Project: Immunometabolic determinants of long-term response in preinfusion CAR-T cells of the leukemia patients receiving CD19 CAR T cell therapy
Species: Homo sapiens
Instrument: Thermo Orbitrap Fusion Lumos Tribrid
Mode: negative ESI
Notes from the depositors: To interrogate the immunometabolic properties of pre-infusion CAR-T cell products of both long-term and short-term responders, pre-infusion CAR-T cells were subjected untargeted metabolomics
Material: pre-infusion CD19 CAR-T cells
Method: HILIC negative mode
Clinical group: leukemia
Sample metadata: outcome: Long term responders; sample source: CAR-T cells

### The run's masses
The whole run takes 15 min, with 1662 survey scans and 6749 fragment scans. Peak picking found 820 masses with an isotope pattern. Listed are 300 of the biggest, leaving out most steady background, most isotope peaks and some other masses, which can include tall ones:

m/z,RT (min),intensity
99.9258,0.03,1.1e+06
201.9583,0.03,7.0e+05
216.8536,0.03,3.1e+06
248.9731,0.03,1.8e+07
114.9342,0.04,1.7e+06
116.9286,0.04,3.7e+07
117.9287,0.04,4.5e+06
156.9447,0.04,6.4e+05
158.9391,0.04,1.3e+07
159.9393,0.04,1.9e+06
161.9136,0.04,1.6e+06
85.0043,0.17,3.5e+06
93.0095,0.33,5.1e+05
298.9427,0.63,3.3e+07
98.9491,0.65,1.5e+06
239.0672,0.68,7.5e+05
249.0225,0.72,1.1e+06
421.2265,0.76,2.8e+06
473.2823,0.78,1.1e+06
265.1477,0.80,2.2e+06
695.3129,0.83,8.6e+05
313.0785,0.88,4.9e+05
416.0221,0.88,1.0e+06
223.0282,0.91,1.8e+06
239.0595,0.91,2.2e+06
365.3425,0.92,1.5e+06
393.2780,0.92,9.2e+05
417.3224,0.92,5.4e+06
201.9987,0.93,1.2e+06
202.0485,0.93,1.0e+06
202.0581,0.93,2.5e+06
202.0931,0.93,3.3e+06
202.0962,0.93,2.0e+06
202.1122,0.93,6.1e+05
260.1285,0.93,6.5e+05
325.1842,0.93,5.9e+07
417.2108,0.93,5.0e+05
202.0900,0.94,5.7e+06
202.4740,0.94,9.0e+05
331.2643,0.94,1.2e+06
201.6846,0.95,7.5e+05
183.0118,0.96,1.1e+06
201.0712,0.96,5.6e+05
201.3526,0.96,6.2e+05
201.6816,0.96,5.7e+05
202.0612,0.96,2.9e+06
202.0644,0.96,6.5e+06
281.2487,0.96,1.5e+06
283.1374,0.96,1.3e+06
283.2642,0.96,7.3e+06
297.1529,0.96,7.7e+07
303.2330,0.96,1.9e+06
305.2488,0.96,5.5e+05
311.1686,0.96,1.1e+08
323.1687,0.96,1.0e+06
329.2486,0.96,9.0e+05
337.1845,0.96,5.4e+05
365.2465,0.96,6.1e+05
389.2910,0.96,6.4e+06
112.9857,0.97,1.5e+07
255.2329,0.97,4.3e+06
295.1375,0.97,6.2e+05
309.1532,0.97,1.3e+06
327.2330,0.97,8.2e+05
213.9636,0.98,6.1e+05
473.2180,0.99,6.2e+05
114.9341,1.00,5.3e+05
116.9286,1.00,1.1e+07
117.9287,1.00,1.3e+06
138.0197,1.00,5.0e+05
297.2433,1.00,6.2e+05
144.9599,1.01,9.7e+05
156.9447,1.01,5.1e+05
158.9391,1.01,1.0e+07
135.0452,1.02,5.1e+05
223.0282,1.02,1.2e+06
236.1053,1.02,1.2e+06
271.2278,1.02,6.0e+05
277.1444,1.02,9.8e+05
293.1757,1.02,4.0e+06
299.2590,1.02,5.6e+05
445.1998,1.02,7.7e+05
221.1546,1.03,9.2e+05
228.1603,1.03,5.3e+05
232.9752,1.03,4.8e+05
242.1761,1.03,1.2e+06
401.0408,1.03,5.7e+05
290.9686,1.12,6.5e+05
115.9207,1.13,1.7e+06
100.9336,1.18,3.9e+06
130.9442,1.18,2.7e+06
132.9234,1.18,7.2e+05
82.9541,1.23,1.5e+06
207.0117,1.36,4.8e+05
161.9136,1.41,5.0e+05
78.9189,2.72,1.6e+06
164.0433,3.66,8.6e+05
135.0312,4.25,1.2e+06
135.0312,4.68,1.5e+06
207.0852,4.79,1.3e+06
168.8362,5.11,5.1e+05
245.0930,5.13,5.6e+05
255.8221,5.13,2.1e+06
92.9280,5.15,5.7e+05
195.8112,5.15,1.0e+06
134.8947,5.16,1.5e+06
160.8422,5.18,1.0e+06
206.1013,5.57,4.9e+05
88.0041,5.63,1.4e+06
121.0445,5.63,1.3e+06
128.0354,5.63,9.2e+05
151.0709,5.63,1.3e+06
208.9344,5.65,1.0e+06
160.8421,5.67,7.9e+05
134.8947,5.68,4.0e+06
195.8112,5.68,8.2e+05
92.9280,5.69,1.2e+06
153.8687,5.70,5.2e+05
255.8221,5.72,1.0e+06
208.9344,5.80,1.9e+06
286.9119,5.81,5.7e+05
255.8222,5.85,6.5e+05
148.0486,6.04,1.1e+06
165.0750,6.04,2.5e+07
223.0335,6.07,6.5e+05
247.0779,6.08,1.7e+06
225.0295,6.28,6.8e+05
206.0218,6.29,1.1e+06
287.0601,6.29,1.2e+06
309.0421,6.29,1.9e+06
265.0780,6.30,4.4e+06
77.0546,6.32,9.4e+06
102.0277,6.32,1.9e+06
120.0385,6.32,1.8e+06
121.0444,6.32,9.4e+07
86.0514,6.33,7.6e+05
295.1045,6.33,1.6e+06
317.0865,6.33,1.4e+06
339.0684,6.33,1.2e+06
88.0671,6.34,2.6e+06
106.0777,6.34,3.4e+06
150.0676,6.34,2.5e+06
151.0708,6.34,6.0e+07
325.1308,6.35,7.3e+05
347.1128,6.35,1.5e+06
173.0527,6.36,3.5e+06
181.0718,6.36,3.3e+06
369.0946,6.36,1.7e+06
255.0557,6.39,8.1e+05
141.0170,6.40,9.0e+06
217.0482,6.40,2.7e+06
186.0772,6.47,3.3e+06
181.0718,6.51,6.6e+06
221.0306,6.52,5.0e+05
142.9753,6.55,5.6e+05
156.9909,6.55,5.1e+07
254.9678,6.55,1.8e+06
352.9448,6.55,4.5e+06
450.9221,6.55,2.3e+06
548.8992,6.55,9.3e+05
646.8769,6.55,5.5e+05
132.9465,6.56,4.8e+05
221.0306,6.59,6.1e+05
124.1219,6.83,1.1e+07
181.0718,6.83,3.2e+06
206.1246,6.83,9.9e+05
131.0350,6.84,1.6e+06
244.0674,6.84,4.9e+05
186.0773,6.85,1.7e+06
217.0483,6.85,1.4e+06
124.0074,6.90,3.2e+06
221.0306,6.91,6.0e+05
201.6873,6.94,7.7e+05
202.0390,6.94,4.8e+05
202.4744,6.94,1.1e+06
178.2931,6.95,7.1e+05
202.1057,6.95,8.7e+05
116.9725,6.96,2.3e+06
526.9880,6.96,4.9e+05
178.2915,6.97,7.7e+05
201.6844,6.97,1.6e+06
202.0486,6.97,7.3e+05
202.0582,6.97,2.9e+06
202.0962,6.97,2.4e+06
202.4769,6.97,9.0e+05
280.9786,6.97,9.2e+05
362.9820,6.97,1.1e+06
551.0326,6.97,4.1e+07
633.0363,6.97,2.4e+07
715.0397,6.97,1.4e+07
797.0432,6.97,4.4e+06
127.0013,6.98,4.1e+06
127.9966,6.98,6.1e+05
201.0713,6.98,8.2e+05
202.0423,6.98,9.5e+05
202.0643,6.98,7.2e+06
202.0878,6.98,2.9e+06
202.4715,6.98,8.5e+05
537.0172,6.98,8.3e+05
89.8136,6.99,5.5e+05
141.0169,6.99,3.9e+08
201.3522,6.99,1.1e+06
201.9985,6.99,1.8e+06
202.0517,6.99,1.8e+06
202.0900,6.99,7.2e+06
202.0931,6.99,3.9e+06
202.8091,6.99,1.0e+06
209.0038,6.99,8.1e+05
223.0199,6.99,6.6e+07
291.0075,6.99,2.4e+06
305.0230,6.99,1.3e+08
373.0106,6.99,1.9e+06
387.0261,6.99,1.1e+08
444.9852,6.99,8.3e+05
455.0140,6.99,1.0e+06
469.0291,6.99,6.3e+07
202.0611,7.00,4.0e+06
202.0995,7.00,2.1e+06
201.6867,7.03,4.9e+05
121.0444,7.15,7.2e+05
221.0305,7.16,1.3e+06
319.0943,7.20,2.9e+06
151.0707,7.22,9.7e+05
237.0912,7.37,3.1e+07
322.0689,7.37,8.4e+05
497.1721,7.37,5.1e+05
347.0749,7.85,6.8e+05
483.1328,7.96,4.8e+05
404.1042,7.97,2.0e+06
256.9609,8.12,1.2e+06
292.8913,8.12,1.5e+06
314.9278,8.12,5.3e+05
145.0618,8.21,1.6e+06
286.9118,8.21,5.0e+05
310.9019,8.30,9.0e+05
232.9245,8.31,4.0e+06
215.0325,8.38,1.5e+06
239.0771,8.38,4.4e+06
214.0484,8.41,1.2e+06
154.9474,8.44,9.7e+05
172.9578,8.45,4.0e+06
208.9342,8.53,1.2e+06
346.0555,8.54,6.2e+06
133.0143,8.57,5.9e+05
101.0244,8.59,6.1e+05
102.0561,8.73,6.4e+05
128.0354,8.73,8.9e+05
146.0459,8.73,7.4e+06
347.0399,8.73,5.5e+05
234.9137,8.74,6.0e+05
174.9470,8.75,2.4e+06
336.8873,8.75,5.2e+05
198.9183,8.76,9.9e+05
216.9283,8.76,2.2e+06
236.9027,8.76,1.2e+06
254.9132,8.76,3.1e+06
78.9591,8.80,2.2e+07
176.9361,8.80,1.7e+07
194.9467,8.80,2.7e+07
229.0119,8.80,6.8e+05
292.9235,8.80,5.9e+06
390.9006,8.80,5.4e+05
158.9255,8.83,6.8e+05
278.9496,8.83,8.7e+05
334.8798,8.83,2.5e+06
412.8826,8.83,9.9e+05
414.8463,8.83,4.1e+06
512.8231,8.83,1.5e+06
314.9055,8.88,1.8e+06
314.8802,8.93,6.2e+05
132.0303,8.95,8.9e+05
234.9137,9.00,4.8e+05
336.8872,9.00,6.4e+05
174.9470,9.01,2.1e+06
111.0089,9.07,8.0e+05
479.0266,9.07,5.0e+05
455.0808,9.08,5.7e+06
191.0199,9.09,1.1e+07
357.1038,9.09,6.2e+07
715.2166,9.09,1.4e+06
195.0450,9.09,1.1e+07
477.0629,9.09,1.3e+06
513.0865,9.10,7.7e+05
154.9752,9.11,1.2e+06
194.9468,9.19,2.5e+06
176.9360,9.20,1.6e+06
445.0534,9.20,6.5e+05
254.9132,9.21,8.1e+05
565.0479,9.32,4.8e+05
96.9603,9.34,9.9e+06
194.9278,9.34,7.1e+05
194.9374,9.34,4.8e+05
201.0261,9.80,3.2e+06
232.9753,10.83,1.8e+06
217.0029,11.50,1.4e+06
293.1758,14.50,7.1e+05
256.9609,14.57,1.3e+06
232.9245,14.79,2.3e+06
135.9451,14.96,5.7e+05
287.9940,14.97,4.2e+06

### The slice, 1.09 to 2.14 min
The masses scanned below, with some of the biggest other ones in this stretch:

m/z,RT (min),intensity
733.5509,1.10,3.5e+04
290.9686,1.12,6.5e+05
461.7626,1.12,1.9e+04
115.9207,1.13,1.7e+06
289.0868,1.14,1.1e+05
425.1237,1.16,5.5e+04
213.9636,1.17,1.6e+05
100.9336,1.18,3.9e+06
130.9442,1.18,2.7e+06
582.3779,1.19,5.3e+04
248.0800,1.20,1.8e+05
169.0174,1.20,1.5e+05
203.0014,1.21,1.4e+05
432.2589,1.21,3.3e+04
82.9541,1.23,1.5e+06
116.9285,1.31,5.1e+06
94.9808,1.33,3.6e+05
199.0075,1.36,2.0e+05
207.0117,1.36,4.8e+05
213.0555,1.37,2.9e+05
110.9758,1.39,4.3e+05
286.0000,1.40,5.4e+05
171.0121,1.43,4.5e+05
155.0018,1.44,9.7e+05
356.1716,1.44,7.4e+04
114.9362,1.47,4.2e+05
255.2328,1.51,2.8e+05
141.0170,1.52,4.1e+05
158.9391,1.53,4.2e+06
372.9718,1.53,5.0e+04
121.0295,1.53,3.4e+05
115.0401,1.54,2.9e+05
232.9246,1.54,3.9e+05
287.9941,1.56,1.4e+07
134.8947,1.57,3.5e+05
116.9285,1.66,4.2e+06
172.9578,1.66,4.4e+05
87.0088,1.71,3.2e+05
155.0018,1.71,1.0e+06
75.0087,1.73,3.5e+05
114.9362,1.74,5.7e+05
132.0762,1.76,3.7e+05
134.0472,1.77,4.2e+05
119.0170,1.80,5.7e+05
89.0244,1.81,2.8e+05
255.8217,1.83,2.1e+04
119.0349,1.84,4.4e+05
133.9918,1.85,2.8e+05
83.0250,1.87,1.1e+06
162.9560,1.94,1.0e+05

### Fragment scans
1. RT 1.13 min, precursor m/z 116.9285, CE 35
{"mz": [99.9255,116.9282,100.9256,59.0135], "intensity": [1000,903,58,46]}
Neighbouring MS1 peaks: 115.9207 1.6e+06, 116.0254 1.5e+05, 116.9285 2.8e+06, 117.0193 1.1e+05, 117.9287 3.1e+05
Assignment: Reads as inorganic or metal-containing ion. A better scan would help confirm this. (p = 0.78)

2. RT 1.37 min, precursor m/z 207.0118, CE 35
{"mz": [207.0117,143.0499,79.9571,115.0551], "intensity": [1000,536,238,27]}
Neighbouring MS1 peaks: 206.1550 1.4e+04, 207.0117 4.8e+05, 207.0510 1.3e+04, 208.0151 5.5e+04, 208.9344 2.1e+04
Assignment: Tentatively 2-Naphthalenesulfonic acid, O=S(=O)(O)c1ccc2ccccc2c1 (C10H8O3S, [M-H]-). (p = 0.59).
Possible structures for C10H8O3S [M-H]- (probability):
2-Naphthalenesulfonic acid, O=S(=O)(O)c1ccc2ccccc2c1 0.59
1-naphthalenesulfonate, O=S(=O)(O)c1cccc2ccccc12 0.20
not listed 0.21
Peak assignments:
207.0117 = precursor
143.0499 = C10H7O-
115.0551 = C9H7-

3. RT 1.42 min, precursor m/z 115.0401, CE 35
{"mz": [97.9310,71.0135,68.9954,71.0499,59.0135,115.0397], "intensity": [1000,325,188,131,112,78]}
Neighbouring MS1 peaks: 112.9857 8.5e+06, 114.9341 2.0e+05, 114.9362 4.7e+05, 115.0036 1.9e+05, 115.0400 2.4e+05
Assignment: The ion is C5H7O3-. The spectrum may be mixed.

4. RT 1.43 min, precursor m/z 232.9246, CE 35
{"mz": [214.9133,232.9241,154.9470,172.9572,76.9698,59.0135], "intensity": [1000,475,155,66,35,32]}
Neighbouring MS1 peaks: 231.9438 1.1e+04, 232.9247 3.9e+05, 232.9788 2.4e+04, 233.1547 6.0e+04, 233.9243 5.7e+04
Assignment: Reads as inorganic or metal-containing ion. (p = 0.80)

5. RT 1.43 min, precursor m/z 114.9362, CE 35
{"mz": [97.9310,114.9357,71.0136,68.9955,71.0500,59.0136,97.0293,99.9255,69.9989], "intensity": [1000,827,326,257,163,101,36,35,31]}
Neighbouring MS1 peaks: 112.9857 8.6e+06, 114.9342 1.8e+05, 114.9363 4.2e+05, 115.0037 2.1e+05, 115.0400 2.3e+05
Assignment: No confident match or formula. The spectrum may be mixed.

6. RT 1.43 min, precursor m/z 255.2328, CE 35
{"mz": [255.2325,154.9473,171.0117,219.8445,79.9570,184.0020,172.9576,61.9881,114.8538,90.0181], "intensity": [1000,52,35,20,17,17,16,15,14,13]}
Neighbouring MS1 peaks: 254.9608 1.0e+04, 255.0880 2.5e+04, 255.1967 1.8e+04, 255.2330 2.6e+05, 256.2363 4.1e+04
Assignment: Ion formula probably C16H31O2-.

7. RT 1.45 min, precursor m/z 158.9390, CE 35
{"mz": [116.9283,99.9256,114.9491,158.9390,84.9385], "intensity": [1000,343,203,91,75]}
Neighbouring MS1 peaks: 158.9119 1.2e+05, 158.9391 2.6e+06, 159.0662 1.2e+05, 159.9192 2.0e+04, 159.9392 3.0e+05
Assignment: Reads as inorganic or metal-containing ion. (p = 0.80)

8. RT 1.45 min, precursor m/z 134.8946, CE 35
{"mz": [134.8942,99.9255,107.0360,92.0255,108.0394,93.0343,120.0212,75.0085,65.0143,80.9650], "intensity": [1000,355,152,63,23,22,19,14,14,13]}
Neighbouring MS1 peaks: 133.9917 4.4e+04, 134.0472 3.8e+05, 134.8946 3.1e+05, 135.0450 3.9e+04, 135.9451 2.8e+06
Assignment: Unknown.

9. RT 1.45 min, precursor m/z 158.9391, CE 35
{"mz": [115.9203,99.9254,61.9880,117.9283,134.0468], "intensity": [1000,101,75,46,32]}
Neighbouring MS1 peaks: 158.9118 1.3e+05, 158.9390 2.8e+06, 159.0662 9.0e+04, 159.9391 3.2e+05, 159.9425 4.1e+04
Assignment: Reads as inorganic or metal-containing ion. (p = 0.80)

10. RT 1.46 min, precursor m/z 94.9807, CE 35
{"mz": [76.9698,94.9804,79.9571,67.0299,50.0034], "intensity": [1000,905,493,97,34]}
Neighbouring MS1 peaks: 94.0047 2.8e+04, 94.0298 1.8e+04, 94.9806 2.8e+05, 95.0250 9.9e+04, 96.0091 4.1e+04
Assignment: Reads as inorganic or metal-containing ion. (p = 0.80)

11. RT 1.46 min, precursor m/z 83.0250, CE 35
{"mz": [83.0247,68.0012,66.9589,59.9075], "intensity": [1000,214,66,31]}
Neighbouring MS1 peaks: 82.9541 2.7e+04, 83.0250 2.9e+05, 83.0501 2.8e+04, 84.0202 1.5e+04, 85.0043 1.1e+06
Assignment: C3H3N2O-; most likely C3H4N2O as [M-H]-. No structure assigned. (p = 0.87).
Possible structures for C3H4N2O [M-H]- (probability):
1,3-Dihydroimidazol-2-one, O=c1[nH]cc[nH]1 0.24
not listed 0.76
Peak assignments:
83.0247 = precursor
68.0012 = C2N2O-•

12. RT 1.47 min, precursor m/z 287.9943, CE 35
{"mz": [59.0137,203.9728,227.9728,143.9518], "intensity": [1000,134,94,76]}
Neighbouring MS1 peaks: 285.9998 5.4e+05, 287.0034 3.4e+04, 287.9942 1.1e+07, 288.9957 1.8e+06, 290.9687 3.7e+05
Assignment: Tentative formulas, best first: C8H8N3O5P2- 0.72. If right, neutral C8H9N3O5P2, [M-H]-. Assuming C8H8N3O5P2-: peaks explained: 227.9728 C6H4N3O3P2-, 203.9728 C4H4N3O3P2-, 59.0137 C2H3O2-.

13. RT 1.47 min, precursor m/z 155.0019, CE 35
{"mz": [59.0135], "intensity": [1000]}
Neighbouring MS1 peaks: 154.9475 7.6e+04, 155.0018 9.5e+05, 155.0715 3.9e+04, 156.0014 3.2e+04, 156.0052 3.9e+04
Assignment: Ion formula probably C3H7O5S-. This spectrum alone may not be enough to confirm it. (p = 0.84).
Possible structures for C3H8O5S [M-H]- (probability):
LLQ, O=S(=O)(O)CC(O)CO 0.45
2,2-dihydroxypropane-1-sulfonic acid, CC(O)(O)CS(=O)(=O)O 0.03
not listed 0.52
Peak assignments:
59.0135 = C2H3O2-

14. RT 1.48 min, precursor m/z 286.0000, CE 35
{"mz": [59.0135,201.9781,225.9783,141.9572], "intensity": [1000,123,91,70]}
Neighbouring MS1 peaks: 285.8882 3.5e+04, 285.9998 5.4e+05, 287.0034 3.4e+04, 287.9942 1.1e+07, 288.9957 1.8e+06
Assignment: By mass alone: 59.0135 C2H3O2-. Tentative formulas, best first: C5H10N3O7P2- 0.23; C6H10ClN3O6P- 0.23.

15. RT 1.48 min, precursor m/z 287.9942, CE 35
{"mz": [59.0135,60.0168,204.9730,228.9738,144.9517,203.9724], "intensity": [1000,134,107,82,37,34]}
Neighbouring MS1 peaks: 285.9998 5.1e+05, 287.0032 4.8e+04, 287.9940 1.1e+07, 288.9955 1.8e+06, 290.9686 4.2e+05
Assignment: By mass alone: 59.0135 C2H3O2-. Tentative formulas, best first: C8H8N3O5P2- 0.20.

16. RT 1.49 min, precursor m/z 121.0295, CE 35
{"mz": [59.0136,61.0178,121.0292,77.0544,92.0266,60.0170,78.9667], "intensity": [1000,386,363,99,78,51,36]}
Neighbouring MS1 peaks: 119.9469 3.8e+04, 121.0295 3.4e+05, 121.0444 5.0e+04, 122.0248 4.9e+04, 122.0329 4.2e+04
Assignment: C7H5O2-; most likely C7H6O2 as [M-H]-. No structure assigned.

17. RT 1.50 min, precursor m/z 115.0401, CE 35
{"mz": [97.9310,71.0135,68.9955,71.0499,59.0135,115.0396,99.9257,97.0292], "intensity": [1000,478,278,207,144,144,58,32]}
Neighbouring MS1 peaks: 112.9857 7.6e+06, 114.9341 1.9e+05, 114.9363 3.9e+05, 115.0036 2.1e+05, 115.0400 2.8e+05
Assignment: The ion is C5H7O3-. The spectrum may be mixed.

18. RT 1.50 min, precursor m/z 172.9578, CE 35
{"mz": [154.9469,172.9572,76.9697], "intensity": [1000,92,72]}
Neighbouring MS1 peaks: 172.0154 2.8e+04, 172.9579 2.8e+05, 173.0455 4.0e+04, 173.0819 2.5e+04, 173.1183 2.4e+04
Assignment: Reads as inorganic or metal-containing ion. (p = 0.80)

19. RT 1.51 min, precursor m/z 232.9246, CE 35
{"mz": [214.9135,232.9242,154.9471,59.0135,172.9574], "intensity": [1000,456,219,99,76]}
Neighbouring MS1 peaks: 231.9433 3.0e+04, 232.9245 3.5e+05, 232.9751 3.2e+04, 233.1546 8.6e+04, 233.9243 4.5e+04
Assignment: Reads as inorganic or metal-containing ion. (p = 0.80)

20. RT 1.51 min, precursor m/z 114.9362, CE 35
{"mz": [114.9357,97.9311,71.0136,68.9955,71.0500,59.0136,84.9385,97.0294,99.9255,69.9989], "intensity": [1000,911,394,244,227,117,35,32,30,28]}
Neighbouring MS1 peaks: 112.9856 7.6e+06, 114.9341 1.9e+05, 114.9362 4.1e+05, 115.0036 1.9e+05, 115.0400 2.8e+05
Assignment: No annotation. The spectrum may be mixed.

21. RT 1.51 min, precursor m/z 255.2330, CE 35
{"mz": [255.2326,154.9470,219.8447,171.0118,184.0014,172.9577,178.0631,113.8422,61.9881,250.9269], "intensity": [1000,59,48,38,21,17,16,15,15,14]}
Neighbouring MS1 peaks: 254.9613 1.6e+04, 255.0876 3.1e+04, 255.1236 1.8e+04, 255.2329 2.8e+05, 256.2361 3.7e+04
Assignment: Ion formula probably C16H31O2-.

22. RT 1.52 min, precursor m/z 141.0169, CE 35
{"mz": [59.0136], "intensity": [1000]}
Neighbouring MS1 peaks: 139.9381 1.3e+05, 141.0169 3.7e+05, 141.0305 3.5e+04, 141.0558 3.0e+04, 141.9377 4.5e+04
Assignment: C4H6NaO4-; most likely C4H8O4 as [M+Na-2H]-. No structure assigned. Another ion of the same compound would help confirm this. (p = 0.83).
Peak assignments:
59.0136 = C2H3O2-

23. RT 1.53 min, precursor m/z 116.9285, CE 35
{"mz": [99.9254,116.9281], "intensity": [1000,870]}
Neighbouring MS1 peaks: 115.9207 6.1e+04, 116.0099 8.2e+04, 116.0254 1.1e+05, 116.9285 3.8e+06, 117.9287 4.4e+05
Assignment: Reads as inorganic or metal-containing ion. A better scan would help confirm this. (p = 0.78)

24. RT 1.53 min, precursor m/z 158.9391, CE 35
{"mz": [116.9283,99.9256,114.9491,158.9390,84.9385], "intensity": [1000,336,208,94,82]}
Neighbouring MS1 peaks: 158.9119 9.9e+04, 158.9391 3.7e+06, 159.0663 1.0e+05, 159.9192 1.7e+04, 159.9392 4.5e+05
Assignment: Reads as inorganic or metal-containing ion. (p = 0.80)

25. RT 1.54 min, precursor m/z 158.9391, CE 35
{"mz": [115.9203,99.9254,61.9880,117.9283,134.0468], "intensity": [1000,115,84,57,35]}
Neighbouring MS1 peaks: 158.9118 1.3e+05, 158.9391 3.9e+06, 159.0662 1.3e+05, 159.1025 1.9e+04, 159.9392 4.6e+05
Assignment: Reads as inorganic or metal-containing ion. (p = 0.80)

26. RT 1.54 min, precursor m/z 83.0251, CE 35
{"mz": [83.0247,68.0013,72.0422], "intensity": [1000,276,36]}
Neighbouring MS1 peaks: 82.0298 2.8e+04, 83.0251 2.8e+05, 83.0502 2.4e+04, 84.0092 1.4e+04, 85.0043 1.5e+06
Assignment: C3H3N2O-; most likely C3H4N2O as [M-H]-. No structure assigned. A better scan would help confirm this. (p = 0.87).
Possible structures for C3H4N2O [M-H]- (probability):
1,3-Dihydroimidazol-2-one, O=c1[nH]cc[nH]1 0.10
not listed 0.90
Peak assignments:
83.0247 = precursor
68.0013 = C2N2O-•

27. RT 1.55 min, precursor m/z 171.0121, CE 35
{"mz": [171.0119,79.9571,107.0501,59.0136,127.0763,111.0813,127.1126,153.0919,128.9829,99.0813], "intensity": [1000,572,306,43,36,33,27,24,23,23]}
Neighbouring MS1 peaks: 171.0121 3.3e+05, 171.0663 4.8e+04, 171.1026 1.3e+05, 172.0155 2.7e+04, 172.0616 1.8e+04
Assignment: Likely p-Toluenesulfonic acid, Cc1ccc(S(=O)(=O)O)cc1 (C7H8O3S, [M-H]-). (p = 0.76). Class: Benzene and substituted derivatives.
Possible structures for C7H8O3S [M-H]- (probability):
p-Toluenesulfonic acid, Cc1ccc(S(=O)(=O)O)cc1 0.76
2-Methylbenzenesulfonic acid, Cc1ccccc1S(=O)(=O)O 0.05
not listed 0.19
Peak assignments:
171.0119 = precursor
107.0501 = C7H7O-
59.0136 = C2H3O2-

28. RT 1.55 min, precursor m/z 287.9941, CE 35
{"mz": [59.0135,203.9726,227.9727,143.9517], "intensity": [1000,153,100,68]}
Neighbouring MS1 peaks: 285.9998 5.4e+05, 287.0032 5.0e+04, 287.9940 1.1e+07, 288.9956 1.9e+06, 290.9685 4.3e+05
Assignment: By mass alone: 59.0135 C2H3O2-. Tentative formulas, best first: C8H8N3O5P2- 0.27.

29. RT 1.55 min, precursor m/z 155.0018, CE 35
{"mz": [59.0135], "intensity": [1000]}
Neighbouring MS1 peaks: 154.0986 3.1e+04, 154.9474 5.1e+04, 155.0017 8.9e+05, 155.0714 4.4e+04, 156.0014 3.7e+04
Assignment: Ion formula probably C3H7O5S-. This spectrum alone may not be enough to confirm it. (p = 0.84).
Possible structures for C3H8O5S [M-H]- (probability):
LLQ, O=S(=O)(O)CC(O)CO 0.45
2,2-dihydroxypropane-1-sulfonic acid, CC(O)(O)CS(=O)(=O)O 0.03
not listed 0.52
Peak assignments:
59.0135 = C2H3O2-

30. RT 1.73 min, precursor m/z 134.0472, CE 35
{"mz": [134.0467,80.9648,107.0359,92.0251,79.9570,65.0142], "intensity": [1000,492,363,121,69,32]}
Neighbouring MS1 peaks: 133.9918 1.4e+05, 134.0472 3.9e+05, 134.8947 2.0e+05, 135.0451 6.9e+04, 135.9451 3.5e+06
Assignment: The ion is C5H4N5-.

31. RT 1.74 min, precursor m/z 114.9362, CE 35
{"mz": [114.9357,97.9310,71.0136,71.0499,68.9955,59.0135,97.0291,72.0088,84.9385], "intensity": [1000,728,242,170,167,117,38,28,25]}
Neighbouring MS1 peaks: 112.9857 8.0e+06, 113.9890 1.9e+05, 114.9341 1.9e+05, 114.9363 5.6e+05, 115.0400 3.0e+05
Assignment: No annotation. The spectrum may be mixed.

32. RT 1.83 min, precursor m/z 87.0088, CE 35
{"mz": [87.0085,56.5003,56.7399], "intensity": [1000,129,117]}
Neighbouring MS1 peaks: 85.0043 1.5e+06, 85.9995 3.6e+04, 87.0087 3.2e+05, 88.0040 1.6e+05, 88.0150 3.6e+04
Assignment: The ion is C3H3O3-. A better scan would help confirm this.

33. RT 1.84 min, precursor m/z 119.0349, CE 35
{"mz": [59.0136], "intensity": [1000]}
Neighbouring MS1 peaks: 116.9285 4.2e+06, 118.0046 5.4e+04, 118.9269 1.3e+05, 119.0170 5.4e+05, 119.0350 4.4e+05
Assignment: The ion is C4H7O4-. (p = 1.00) The spectrum may be mixed.
Peak assignments:
59.0136 = C2H3O2-

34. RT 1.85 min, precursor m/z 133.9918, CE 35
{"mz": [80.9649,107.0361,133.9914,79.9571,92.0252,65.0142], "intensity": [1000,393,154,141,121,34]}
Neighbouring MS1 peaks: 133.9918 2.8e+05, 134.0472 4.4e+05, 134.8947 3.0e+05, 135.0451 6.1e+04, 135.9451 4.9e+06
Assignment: Tentatively 2-cyanoethanesulfonic acid, N#CCCS(=O)(=O)O (C3H5NO3S, [M-H]-). This spectrum alone may not be enough to confirm it. (p = 0.53) The spectrum may be mixed.
Possible structures for C3H5NO3S [M-H]- (probability):
2-cyanoethanesulfonic acid, N#CCCS(=O)(=O)O 0.53
not listed 0.47
Peak assignments:
133.9914 = precursor
80.9649 = HO3S-

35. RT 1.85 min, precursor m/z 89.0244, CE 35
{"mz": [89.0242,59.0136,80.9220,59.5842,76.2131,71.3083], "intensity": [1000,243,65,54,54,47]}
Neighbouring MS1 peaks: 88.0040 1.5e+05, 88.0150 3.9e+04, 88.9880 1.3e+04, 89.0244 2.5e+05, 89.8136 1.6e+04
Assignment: C3H5O3-; most likely C3H6O3 as [M-H]-. No structure assigned. A better scan would help confirm this. (p = 0.81).
Possible structures for C3H6O3 [M-H]- (probability):
3-hydroxypropionic acid, O=C(O)CCO 0.32
3-(hydroxymethyl)oxiran-2-ol, OCC1OC1O 0.09
Methoxyacetic acid, COCC(=O)O 0.09
not listed 0.50
Peak assignments:
89.0242 = precursor
59.0136 = C2H3O2-

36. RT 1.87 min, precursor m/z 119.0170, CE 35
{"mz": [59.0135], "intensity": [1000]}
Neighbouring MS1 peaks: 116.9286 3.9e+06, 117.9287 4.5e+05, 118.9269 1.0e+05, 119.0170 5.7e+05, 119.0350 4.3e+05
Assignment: C4H7O2S-; most likely C4H8O2S as [M-H]-. No structure assigned. (p = 0.89) The spectrum may be mixed.
Possible structures for C4H8O2S [M-H]- (probability):
3-(Methylthio)propionic acid, CSCCC(=O)O 0.21
2-sulfanylethyl acetate, CC(=O)OCCS 0.03
not listed 0.76
Peak assignments:
59.0135 = C2H3O2-

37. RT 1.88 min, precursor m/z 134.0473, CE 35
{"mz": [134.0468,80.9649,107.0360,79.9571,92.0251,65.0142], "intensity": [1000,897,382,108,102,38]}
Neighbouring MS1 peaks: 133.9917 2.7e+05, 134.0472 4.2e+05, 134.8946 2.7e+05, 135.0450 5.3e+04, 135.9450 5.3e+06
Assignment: The ion is C5H4N5-.

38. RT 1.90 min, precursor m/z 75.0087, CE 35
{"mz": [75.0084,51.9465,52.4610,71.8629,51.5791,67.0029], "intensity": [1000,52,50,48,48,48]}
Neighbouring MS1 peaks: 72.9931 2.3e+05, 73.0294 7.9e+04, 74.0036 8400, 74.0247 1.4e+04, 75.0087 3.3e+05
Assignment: The ion is C2H3O3-. A better scan would help confirm this.

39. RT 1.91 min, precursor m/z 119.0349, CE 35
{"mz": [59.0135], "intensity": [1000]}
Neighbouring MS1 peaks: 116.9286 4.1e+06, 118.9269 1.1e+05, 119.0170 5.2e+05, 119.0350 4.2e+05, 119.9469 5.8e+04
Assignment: The ion is C4H7O4-. (p = 1.00) The spectrum may be mixed.
Peak assignments:
59.0135 = C2H3O2-

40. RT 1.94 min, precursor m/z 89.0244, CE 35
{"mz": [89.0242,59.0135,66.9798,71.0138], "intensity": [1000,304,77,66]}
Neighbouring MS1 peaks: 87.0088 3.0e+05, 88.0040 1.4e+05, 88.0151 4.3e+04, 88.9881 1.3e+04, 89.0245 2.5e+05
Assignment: C3H5O3-; most likely C3H6O3 as [M-H]-. No structure assigned. (p = 0.89).
Possible structures for C3H6O3 [M-H]- (probability):
2-methyloxirane-2,3-diol, CC1(O)OC1O 0.25
Dihydroxyacetone, O=C(CO)CO 0.11
cyclopropane-1,1,2-triol, OC1CC1(O)O 0.11
Methoxyacetic acid, COCC(=O)O 0.07
not listed 0.46
Peak assignments:
89.0242 = precursor
71.0138 = C3H3O2-
59.0135 = C2H3O2-

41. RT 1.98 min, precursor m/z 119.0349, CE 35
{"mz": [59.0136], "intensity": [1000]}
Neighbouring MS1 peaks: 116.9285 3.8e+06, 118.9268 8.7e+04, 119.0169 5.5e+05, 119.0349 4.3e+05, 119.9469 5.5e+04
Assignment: The ion is C4H7O4-. (p = 1.00) The spectrum may be mixed.
Peak assignments:
59.0136 = C2H3O2-

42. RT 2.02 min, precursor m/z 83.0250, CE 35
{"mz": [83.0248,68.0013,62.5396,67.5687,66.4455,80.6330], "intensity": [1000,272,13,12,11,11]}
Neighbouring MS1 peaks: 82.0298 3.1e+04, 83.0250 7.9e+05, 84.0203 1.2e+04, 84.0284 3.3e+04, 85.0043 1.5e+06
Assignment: C3H3N2O-; most likely C3H4N2O as [M-H]-. No structure assigned. A better scan would help confirm this. (p = 0.85).
Possible structures for C3H4N2O [M-H]- (probability):
1,3-Dihydroimidazol-2-one, O=c1[nH]cc[nH]1 0.10
not listed 0.90
Peak assignments:
83.0248 = precursor
68.0013 = C2N2O-•

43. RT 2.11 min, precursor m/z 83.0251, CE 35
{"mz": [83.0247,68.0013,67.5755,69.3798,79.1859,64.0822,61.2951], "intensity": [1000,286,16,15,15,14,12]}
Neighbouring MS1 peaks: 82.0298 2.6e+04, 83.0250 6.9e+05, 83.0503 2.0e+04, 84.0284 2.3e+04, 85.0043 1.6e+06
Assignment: C3H3N2O-; most likely C3H4N2O as [M-H]-. No structure assigned. A better scan would help confirm this. (p = 0.88).
Possible structures for C3H4N2O [M-H]- (probability):
1,3-Dihydroimidazol-2-one, O=c1[nH]cc[nH]1 0.21
not listed 0.79
Peak assignments:
83.0247 = precursor
68.0013 = C2N2O-•

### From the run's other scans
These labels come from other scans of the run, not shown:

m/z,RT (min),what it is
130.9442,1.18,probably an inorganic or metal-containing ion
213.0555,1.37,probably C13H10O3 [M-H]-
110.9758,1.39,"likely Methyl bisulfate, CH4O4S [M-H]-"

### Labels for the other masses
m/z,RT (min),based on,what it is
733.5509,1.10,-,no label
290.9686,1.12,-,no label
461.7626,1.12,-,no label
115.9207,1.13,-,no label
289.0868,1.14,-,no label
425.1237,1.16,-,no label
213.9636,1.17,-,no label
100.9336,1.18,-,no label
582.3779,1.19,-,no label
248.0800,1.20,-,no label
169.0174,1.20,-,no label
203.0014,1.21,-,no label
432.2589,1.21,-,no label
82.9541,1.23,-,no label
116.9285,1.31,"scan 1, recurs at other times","probably an inorganic or metal-containing ion (perhaps background, or a peak's tail)"
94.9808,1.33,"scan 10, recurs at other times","probably an inorganic or metal-containing ion (perhaps background, or a peak's tail)"
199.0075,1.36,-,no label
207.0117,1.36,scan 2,"tentatively 2-Naphthalenesulfonic acid, C10H8O3S [M-H]-, usually a lab contaminant"
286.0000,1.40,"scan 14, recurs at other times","no label (perhaps background, or a peak's tail)"
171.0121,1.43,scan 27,"likely p-Toluenesulfonic acid, C7H8O3S [M-H]-, usually a lab contaminant"
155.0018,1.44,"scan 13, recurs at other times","tentatively C3H7O5S- (perhaps background, or a peak's tail)"
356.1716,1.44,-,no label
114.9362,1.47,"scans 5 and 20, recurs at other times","no label (perhaps background, or a peak's tail)"
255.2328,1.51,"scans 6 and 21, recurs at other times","tentatively C16H31O2- (perhaps background, or a peak's tail)"
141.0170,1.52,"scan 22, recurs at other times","probably C4H8O4 [M+Na-2H]- (perhaps background, or a peak's tail)"
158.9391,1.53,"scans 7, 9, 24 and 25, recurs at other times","probably an inorganic or metal-containing ion (perhaps background, or a peak's tail)"
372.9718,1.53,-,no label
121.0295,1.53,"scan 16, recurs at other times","probably C7H6O2 [M-H]- (perhaps background, or a peak's tail)"
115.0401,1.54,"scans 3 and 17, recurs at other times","probably C5H7O3- (the spectrum may be mixed) (perhaps background, or a peak's tail)"
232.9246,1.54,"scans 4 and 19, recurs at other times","probably an inorganic or metal-containing ion (perhaps background, or a peak's tail)"
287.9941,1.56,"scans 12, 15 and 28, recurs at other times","no label (perhaps background, or a peak's tail)"
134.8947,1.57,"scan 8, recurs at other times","no label (perhaps background, or a peak's tail)"
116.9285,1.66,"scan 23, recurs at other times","probably an inorganic or metal-containing ion (perhaps background, or a peak's tail)"
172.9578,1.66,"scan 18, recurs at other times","probably an inorganic or metal-containing ion (perhaps background, or a peak's tail)"
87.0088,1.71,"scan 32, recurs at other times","probably C3H3O3- (perhaps background, or a peak's tail)"
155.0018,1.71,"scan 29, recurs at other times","tentatively C3H7O5S- (perhaps background, or a peak's tail)"
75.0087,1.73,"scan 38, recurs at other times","probably C2H3O3- (perhaps background, or a peak's tail)"
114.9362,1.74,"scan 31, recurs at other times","no label (perhaps background, or a peak's tail)"
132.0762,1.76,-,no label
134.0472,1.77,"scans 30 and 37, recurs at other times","probably C5H4N5- (perhaps background, or a peak's tail)"
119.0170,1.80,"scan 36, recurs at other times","probably C4H8O2S [M-H]- (the spectrum may be mixed) (perhaps background, or a peak's tail)"
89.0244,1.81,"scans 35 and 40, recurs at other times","probably C3H6O3 [M-H]- (perhaps background, or a peak's tail)"
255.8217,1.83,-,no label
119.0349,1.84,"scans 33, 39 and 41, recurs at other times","C4H7O4- (the spectrum may be mixed) (perhaps background, or a peak's tail)"
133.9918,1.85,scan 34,"tentatively 2-cyanoethanesulfonic acid, C3H5NO3S [M-H]- (the spectrum may be mixed)"
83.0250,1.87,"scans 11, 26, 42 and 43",probably C3H4N2O [M-H]-
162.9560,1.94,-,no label